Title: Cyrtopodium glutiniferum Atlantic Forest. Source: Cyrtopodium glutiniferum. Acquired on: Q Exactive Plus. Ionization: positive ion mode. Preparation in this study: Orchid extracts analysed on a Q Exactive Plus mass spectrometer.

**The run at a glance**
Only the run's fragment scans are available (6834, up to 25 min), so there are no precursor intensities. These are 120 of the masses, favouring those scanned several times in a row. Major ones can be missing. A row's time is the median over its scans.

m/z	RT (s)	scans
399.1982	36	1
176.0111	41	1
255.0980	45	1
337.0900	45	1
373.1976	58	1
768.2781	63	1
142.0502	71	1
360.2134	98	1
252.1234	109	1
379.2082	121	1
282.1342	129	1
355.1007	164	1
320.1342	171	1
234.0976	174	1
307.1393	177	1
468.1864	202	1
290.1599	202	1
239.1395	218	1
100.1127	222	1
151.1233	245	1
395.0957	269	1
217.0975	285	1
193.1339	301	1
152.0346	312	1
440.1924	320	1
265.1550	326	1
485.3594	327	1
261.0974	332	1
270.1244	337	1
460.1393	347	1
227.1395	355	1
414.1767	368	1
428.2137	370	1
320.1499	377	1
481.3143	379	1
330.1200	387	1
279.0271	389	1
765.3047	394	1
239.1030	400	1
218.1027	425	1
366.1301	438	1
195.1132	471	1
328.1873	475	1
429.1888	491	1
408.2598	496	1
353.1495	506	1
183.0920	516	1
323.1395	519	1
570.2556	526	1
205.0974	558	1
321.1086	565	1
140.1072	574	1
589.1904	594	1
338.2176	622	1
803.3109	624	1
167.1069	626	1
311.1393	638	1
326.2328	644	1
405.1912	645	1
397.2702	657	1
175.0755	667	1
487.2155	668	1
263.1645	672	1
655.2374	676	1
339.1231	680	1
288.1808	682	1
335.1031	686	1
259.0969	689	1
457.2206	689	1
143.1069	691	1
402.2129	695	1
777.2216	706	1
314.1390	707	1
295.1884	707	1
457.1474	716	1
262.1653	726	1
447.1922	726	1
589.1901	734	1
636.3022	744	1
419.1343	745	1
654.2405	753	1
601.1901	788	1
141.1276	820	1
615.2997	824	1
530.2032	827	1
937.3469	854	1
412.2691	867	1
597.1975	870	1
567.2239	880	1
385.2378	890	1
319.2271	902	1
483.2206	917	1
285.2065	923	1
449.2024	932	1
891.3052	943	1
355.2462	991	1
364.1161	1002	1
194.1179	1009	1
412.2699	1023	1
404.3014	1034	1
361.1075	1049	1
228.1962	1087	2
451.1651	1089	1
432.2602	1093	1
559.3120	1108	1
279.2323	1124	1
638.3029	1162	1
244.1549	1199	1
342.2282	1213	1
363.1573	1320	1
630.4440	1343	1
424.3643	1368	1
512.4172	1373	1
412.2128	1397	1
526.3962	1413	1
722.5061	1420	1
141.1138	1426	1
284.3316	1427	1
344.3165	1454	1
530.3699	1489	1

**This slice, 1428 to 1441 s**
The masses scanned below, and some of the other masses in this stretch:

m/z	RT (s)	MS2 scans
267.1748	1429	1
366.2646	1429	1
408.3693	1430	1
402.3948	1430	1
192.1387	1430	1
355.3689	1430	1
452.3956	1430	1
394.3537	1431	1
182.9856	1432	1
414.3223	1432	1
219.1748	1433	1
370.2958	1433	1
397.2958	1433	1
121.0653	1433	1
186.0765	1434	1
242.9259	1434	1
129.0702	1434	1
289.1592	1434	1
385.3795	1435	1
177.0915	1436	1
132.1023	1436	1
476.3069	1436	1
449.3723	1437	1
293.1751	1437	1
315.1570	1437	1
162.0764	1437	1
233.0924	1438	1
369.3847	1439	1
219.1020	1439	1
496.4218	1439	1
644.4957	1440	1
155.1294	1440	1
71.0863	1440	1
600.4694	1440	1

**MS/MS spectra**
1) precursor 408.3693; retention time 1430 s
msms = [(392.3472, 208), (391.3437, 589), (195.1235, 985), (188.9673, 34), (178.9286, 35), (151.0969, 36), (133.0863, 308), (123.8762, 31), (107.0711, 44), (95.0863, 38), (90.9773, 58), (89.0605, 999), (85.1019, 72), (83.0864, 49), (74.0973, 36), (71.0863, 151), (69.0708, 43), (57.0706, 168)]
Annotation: [M+NH4]+ of C22H46O5; a weak lead is 2-[2-[2-(2-tetradecoxyethoxy)ethoxy]ethoxy]ethanol, CCCCCCCCCCCCCCOCCOCCOCCOCCO or something close to it. Estimated probability 0.68.
Peaks:
- 391.3437 C22H47O5+
- 195.1235 C8H19O5+
- 107.0711 C4H11O3+
- 85.1019 C6H13+
- 83.0864 C6H11+
- 71.0863 C5H11+
- 69.0708 C5H9+
- 57.0706 C4H9+

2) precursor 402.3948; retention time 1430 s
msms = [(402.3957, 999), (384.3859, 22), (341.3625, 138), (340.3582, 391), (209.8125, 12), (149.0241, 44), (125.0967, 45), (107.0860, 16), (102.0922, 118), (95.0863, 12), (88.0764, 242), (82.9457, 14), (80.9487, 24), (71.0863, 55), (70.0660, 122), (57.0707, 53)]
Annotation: [M+H]+ of C24H51NO3; a weak lead is 2-[2-(2-hydroxyethoxy)ethyl-octadecylamino]ethanol, CCCCCCCCCCCCCCCCCCN(CCO)CCOCCO or something close to it. Estimated probability 0.62. Likely class: Organonitrogen compounds.
Peaks:
- 402.3957 C24H52NO3+ (precursor)
- 384.3859 C24H50NO2+
- 340.3582 C22H46NO+
- 125.0967 C8H13O+
- 107.0860 C8H11+
- 102.0922 C5H12NO+
- 88.0764 C4H10NO+
- 71.0863 C5H11+
- 70.0660 C4H8N+
- 57.0707 C4H9+

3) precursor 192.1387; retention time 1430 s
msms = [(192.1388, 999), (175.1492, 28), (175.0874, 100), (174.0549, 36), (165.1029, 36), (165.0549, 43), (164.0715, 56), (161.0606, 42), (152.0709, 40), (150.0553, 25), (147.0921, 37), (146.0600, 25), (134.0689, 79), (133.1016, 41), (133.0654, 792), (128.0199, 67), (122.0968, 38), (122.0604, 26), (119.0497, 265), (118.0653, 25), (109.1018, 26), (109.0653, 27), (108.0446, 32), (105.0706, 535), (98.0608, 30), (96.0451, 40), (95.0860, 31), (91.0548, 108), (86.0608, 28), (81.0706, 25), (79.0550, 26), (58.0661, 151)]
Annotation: Composition C12H18NO+; not identified further. Estimated probability 0.99.
Peaks:
- 192.1388 C12H18NO+ (precursor)
- 133.1016 C10H13+
- 133.0654 C9H9O+
- 122.0968 C8H12N+
- 119.0497 C8H7O+
- 108.0446 C6H6NO+
- 105.0706 C8H9+
- 96.0451 C5H6NO+
- 91.0548 C7H7+
- 58.0661 C3H8N+

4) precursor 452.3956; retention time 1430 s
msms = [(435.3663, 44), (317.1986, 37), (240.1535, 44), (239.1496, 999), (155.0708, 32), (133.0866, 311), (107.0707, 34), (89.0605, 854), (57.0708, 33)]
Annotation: [M+NH4]+ of C24H50O6; probably CCCCCCCCCCCCCCOCCOCCOCCOCCOCCO or a near isomer. Estimated probability 0.74.
Peaks:
- 239.1496 C10H23O6+

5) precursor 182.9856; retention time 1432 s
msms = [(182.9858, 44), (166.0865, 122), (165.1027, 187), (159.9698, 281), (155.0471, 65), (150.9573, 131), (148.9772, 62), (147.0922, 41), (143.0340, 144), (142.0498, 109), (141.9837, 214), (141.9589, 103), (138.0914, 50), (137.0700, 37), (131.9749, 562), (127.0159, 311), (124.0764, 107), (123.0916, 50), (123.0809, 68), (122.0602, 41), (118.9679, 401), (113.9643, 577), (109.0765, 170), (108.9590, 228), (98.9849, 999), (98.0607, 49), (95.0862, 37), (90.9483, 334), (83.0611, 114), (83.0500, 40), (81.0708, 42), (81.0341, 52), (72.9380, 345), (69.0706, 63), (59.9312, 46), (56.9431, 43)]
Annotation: No annotation.

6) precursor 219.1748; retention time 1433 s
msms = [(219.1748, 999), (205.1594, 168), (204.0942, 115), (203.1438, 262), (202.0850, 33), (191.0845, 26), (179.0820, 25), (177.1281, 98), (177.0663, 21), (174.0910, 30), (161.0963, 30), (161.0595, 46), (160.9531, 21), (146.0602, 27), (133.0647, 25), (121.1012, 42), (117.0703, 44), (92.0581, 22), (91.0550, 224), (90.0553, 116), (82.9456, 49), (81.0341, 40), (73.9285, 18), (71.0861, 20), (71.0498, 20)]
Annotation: Composition C15H23O+; not identified further. Estimated probability 1.00.
Possible structures for C15H24O2 [M+H-H2O]+ (probability):
- 3,5-Di-tert-butyl-4-hydroxybenzyl alcohol, CC(C)(C)c1cc(CO)cc(C(C)(C)C)c1O (6%)
- 2,6-di-tert-butyl-4-methoxyphenol, COc1cc(C(C)(C)C)c(O)c(C(C)(C)C)c1 (5%)
- none of these (89%)
Peaks:
- 219.1748 C15H23O+ (precursor)
- 205.1594 C14H21O+
- 203.1438 C14H19O+
- 177.1281 C12H17O+
- 161.0963 C11H13O+
- 133.0647 C9H9O+
- 121.1012 C9H13+
- 117.0703 C9H9+
- 91.0550 C7H7+
- 81.0341 C5H5O+
- 71.0861 C5H11+
- 71.0498 C4H7O+

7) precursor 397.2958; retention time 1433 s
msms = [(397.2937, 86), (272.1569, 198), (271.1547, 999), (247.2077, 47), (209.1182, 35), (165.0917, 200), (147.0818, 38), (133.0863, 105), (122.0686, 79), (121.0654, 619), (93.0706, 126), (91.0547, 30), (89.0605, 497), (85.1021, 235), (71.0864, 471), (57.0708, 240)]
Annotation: Ion C23H41O5+, likely [M+H]+ of C23H40O5; structure open. Estimated probability 0.99.
Possible structures for C23H40O5 [M+H]+ (probability):
- CCCCCCC(C)(C)c1ccc(OCCOCCOCCOCCO)cc1 (8%)
- nonoxynol 4, CCCCCCCCCc1ccc(OCCOCCOCCOCCO)cc1 (7%)
- none of these (85%)
Peaks:
- 397.2937 C23H41O5+ (precursor)
- 271.1547 C14H23O5+
- 247.2077 C17H27O+
- 165.0917 C10H13O2+
- 121.0654 C8H9O+
- 93.0706 C7H9+
- 85.1021 C6H13+
- 71.0864 C5H11+
- 57.0708 C4H9+

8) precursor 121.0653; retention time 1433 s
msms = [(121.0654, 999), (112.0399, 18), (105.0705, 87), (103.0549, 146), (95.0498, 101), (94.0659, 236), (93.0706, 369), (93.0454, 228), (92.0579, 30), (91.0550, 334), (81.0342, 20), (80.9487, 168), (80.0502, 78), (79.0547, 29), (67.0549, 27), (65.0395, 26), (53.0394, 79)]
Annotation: Composition C8H9O+; not identified further. Estimated probability 1.00.
Peaks:
- 121.0654 C8H9O+ (precursor)
- 103.0549 C8H7+
- 95.0498 C6H7O+
- 93.0706 C7H9+
- 91.0550 C7H7+
- 81.0342 C5H5O+
- 79.0547 C6H7+
- 67.0549 C5H7+
- 65.0395 C5H5+
- 53.0394 C4H5+

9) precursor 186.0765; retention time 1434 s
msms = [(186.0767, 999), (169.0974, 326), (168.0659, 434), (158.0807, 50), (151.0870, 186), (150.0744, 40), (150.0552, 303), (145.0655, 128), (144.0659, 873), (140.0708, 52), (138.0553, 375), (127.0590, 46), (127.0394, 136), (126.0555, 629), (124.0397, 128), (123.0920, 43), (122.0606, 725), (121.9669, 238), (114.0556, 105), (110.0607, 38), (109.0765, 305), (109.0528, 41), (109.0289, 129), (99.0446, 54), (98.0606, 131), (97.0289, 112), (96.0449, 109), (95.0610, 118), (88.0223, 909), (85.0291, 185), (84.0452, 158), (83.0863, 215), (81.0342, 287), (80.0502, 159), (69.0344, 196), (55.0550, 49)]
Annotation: Composition C8H12NO4+; not identified further. Estimated probability 1.00.
Possible structures (probability):
- N-Acetyl-D-Mannosamine, CC(=O)NC(C=O)C(O)C(O)C(O)CO as [M+H-2H2O]+ (22%)
- 2-Acetamidoglucal, CC(=O)NC1=COC(CO)C(O)C1O as [M+H-H2O]+ (6%)
- CC(=O)NC1C2OCC(O2)C(O)C1O as [M+H-H2O]+ (4%)
- none of these (68%)
Peaks:
- 186.0767 C8H12NO4+ (precursor)
- 168.0659 C8H10NO3+
- 150.0552 C8H8NO2+
- 144.0659 C6H10NO3+
- 140.0708 C7H10NO2+
- 138.0553 C7H8NO2+
- 127.0394 C6H7O3+
- 126.0555 C6H8NO2+
- 124.0397 C6H6NO2+
- 122.0606 C7H8NO+
- 114.0556 C5H8NO2+
- 110.0607 C6H8NO+
- 109.0289 C6H5O2+
- 99.0446 C5H7O2+
- 98.0606 C5H8NO+
- 97.0289 C5H5O2+
- 96.0449 C5H6NO+
- 85.0291 C4H5O2+
- 84.0452 C4H6NO+
- 83.0863 C6H11+
- 81.0342 C5H5O+
- 80.0502 C5H6N+
- 69.0344 C4H5O+
- 55.0550 C4H7+

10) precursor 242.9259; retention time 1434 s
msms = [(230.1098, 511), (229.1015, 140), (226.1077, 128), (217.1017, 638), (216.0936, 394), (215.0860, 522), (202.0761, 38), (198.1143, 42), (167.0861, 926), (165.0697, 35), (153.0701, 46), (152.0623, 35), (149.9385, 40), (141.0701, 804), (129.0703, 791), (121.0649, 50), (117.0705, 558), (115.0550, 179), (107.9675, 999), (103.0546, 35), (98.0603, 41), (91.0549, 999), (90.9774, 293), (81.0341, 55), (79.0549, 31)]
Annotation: No annotation.

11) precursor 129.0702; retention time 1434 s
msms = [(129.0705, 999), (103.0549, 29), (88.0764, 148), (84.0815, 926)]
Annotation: Unassigned.

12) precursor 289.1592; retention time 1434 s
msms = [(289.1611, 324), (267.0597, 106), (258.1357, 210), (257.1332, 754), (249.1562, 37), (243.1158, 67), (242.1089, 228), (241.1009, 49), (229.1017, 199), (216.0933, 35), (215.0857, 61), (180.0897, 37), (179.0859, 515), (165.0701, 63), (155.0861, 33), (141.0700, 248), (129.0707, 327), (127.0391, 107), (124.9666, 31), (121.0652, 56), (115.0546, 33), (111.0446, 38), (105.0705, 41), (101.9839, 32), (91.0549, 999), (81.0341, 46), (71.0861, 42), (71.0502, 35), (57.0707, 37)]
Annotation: Ion C21H21O+, likely [M+H]+ of C21H20O; structure open. Estimated probability 0.77.
Peaks:
- 289.1611 C21H21O+ (precursor)
- 257.1332 C20H17+
- 229.1017 C18H13+
- 215.0857 C17H11+
- 179.0859 C14H11+
- 165.0701 C13H9+
- 141.0700 C11H9+
- 129.0707 C10H9+
- 121.0652 C8H9O+
- 105.0705 C8H9+
- 91.0549 C7H7+
- 81.0341 C5H5O+
- 71.0861 C5H11+

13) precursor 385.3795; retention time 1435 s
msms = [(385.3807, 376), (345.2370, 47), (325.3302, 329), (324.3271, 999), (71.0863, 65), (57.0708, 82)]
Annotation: [M+H]+ of C23H48N2O2; a weak lead is N,N-dimethyl-3-(octadecanoylamino)propan-1-amine oxide, CCCCCCCCCCCCCCCCCC(=O)NCCC[N+](C)(C)[O-] or something close to it. Estimated probability 0.58.
Peaks:
- 385.3807 C23H49N2O2+ (precursor)
- 324.3271 C21H42NO+
- 71.0863 C5H11+
- 57.0708 C4H9+

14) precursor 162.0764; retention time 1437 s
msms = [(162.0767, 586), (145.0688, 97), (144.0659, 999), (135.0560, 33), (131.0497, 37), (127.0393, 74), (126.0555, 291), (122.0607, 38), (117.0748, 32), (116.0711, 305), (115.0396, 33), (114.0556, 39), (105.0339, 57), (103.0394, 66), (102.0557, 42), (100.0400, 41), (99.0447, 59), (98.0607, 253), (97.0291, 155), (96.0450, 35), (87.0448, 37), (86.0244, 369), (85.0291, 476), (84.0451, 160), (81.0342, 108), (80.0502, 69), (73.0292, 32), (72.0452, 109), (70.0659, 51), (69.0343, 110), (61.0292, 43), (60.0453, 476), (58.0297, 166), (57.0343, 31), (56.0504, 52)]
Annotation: Composition C6H12NO4+; not identified further. Estimated probability 1.00.
Possible structures (probability):
- 2-amino-3,4,5,6-tetrahydroxyhexanal, NC(C=O)C(O)C(O)C(O)CO as [M+H-H2O]+ (11%)
- Glucosamine, NC1C(O)OC(CO)C(O)C1O as [M+H-H2O]+ (5%)
- 3-amino-2,3-dideoxy-scyllo-inosose, NC1CC(=O)C(O)C(O)C1O as [M+H]+ (3%)
- none of these (81%)
Peaks:
- 162.0767 C6H12NO4+ (precursor)
- 144.0659 C6H10NO3+
- 127.0393 C6H7O3+
- 126.0555 C6H8NO2+
- 116.0711 C5H10NO2+
- 103.0394 C4H7O3+
- 102.0557 C4H8NO2+
- 100.0400 C4H6NO2+
- 99.0447 C5H7O2+
- 98.0607 C5H8NO+
- 97.0291 C5H5O2+
- 86.0244 C3H4NO2+
- 85.0291 C4H5O2+
- 84.0451 C4H6NO+
- 81.0342 C5H5O+
- 80.0502 C5H6N+
- 72.0452 C3H6NO+
- 70.0659 C4H8N+
- 69.0343 C4H5O+
- 61.0292 C2H5O2+
- 60.0453 C2H6NO+
- 58.0297 C2H4NO+
- 56.0504 C3H6N+

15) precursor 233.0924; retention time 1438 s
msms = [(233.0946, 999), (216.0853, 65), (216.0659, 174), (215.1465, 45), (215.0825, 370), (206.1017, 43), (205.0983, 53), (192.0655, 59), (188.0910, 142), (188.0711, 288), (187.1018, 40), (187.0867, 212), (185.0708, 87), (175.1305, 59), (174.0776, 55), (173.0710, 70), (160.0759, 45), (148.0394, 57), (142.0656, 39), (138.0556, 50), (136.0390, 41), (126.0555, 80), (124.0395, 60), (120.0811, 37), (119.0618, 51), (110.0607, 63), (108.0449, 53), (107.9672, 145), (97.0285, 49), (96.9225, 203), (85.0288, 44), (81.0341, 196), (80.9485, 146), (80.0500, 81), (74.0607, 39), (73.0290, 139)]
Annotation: Composition C12H13N2O3+; not identified further. Estimated probability 0.98.
Peaks:
- 233.0946 C12H13N2O3+ (precursor)
- 216.0659 C12H10NO3+
- 215.0825 C12H11N2O2+
- 205.0983 C11H13N2O2+
- 192.0655 C10H10NO3+
- 188.0711 C11H10NO2+
- 187.0867 C11H11N2O+
- 173.0710 C10H9N2O+
- 160.0759 C10H10NO+
- 148.0394 C8H6NO2+
- 142.0656 C10H8N+
- 138.0556 C7H8NO2+
- 136.0390 C7H6NO2+
- 126.0555 C6H8NO2+
- 124.0395 C6H6NO2+
- 120.0811 C8H10N+
- 119.0618 C7H7N2+
- 110.0607 C6H8NO+
- 108.0449 C6H6NO+
- 97.0285 C5H5O2+
- 85.0288 C4H5O2+
- 81.0341 C5H5O+
- 80.0500 C5H6N+
- 74.0607 C3H8NO+
- 73.0290 C3H5O2+

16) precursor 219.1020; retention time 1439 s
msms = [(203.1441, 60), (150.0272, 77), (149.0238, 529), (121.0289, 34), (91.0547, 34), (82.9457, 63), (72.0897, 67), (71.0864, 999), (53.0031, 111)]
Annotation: Composition C13H15O3+; not identified further. Estimated probability 1.00.
Peaks:
- 149.0238 C8H5O3+
- 71.0864 C5H11+
- 53.0031 C3HO+

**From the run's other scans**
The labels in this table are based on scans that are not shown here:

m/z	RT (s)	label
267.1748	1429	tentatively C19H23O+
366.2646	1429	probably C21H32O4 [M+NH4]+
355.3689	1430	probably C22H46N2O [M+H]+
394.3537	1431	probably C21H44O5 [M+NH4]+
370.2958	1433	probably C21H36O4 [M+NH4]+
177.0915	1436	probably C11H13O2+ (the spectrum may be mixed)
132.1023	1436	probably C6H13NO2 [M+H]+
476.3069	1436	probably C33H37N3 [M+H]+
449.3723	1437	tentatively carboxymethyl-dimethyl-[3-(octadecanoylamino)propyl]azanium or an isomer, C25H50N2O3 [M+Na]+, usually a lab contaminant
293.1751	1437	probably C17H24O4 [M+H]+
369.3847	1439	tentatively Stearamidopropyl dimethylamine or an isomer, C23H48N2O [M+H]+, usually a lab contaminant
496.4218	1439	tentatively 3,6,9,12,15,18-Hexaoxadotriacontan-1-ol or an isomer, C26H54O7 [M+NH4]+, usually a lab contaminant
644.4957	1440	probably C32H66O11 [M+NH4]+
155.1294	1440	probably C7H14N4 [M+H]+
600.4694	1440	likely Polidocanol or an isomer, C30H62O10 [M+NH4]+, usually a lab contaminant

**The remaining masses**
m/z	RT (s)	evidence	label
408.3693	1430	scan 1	tentatively 2-[2-[2-(2-tetradecoxyethoxy)ethoxy]ethoxy]ethanol or an isomer, C22H46O5 [M+NH4]+, usually a lab contaminant
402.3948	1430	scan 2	tentatively 2-[2-(2-hydroxyethoxy)ethyl-octadecylamino]ethanol or an isomer, C24H51NO3 [M+H]+, usually a lab contaminant
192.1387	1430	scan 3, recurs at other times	C12H18NO+ (perhaps background, or a peak's tail)
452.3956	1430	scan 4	likely CCCCCCCCCCCCCCOCCOCCOCCOCCOCCO or an isomer, C24H50O6 [M+NH4]+, usually a lab contaminant
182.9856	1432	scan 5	unassigned
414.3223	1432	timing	probably [M+NH4]+ of the molecule that gives 397.2958 (C23H40O5)
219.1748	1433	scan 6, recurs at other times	C15H23O+ (perhaps background, or a peak's tail)
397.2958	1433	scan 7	probably C23H40O5 [M+H]+
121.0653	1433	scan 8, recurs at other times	C8H9O+ (perhaps background, or a peak's tail)
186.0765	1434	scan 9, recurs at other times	C8H12NO4+ (perhaps background, or a peak's tail)
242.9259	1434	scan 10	unassigned
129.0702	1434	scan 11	unassigned
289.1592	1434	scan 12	probably C21H20O [M+H]+
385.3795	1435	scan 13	tentatively N,N-dimethyl-3-(octadecanoylamino)propan-1-amine oxide or an isomer, C23H48N2O2 [M+H]+, usually a lab contaminant
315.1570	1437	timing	probably [M+Na]+ of the molecule that gives 293.1751 (C17H24O4)
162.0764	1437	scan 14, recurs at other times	C6H12NO4+ (perhaps background, or a peak's tail)
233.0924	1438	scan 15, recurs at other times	C12H13N2O3+ (perhaps background, or a peak's tail)
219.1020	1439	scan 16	C13H15O3+
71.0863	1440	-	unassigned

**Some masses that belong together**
- At 1433 s, 2 masses probably come from one molecule, C23H40O5: 397.2958 [M+H]+ and 414.3223 [M+NH4]+.
- At 1437 s, 2 masses probably come from one molecule, C17H24O4: 293.1751 [M+H]+ and 315.1570 [M+Na]+.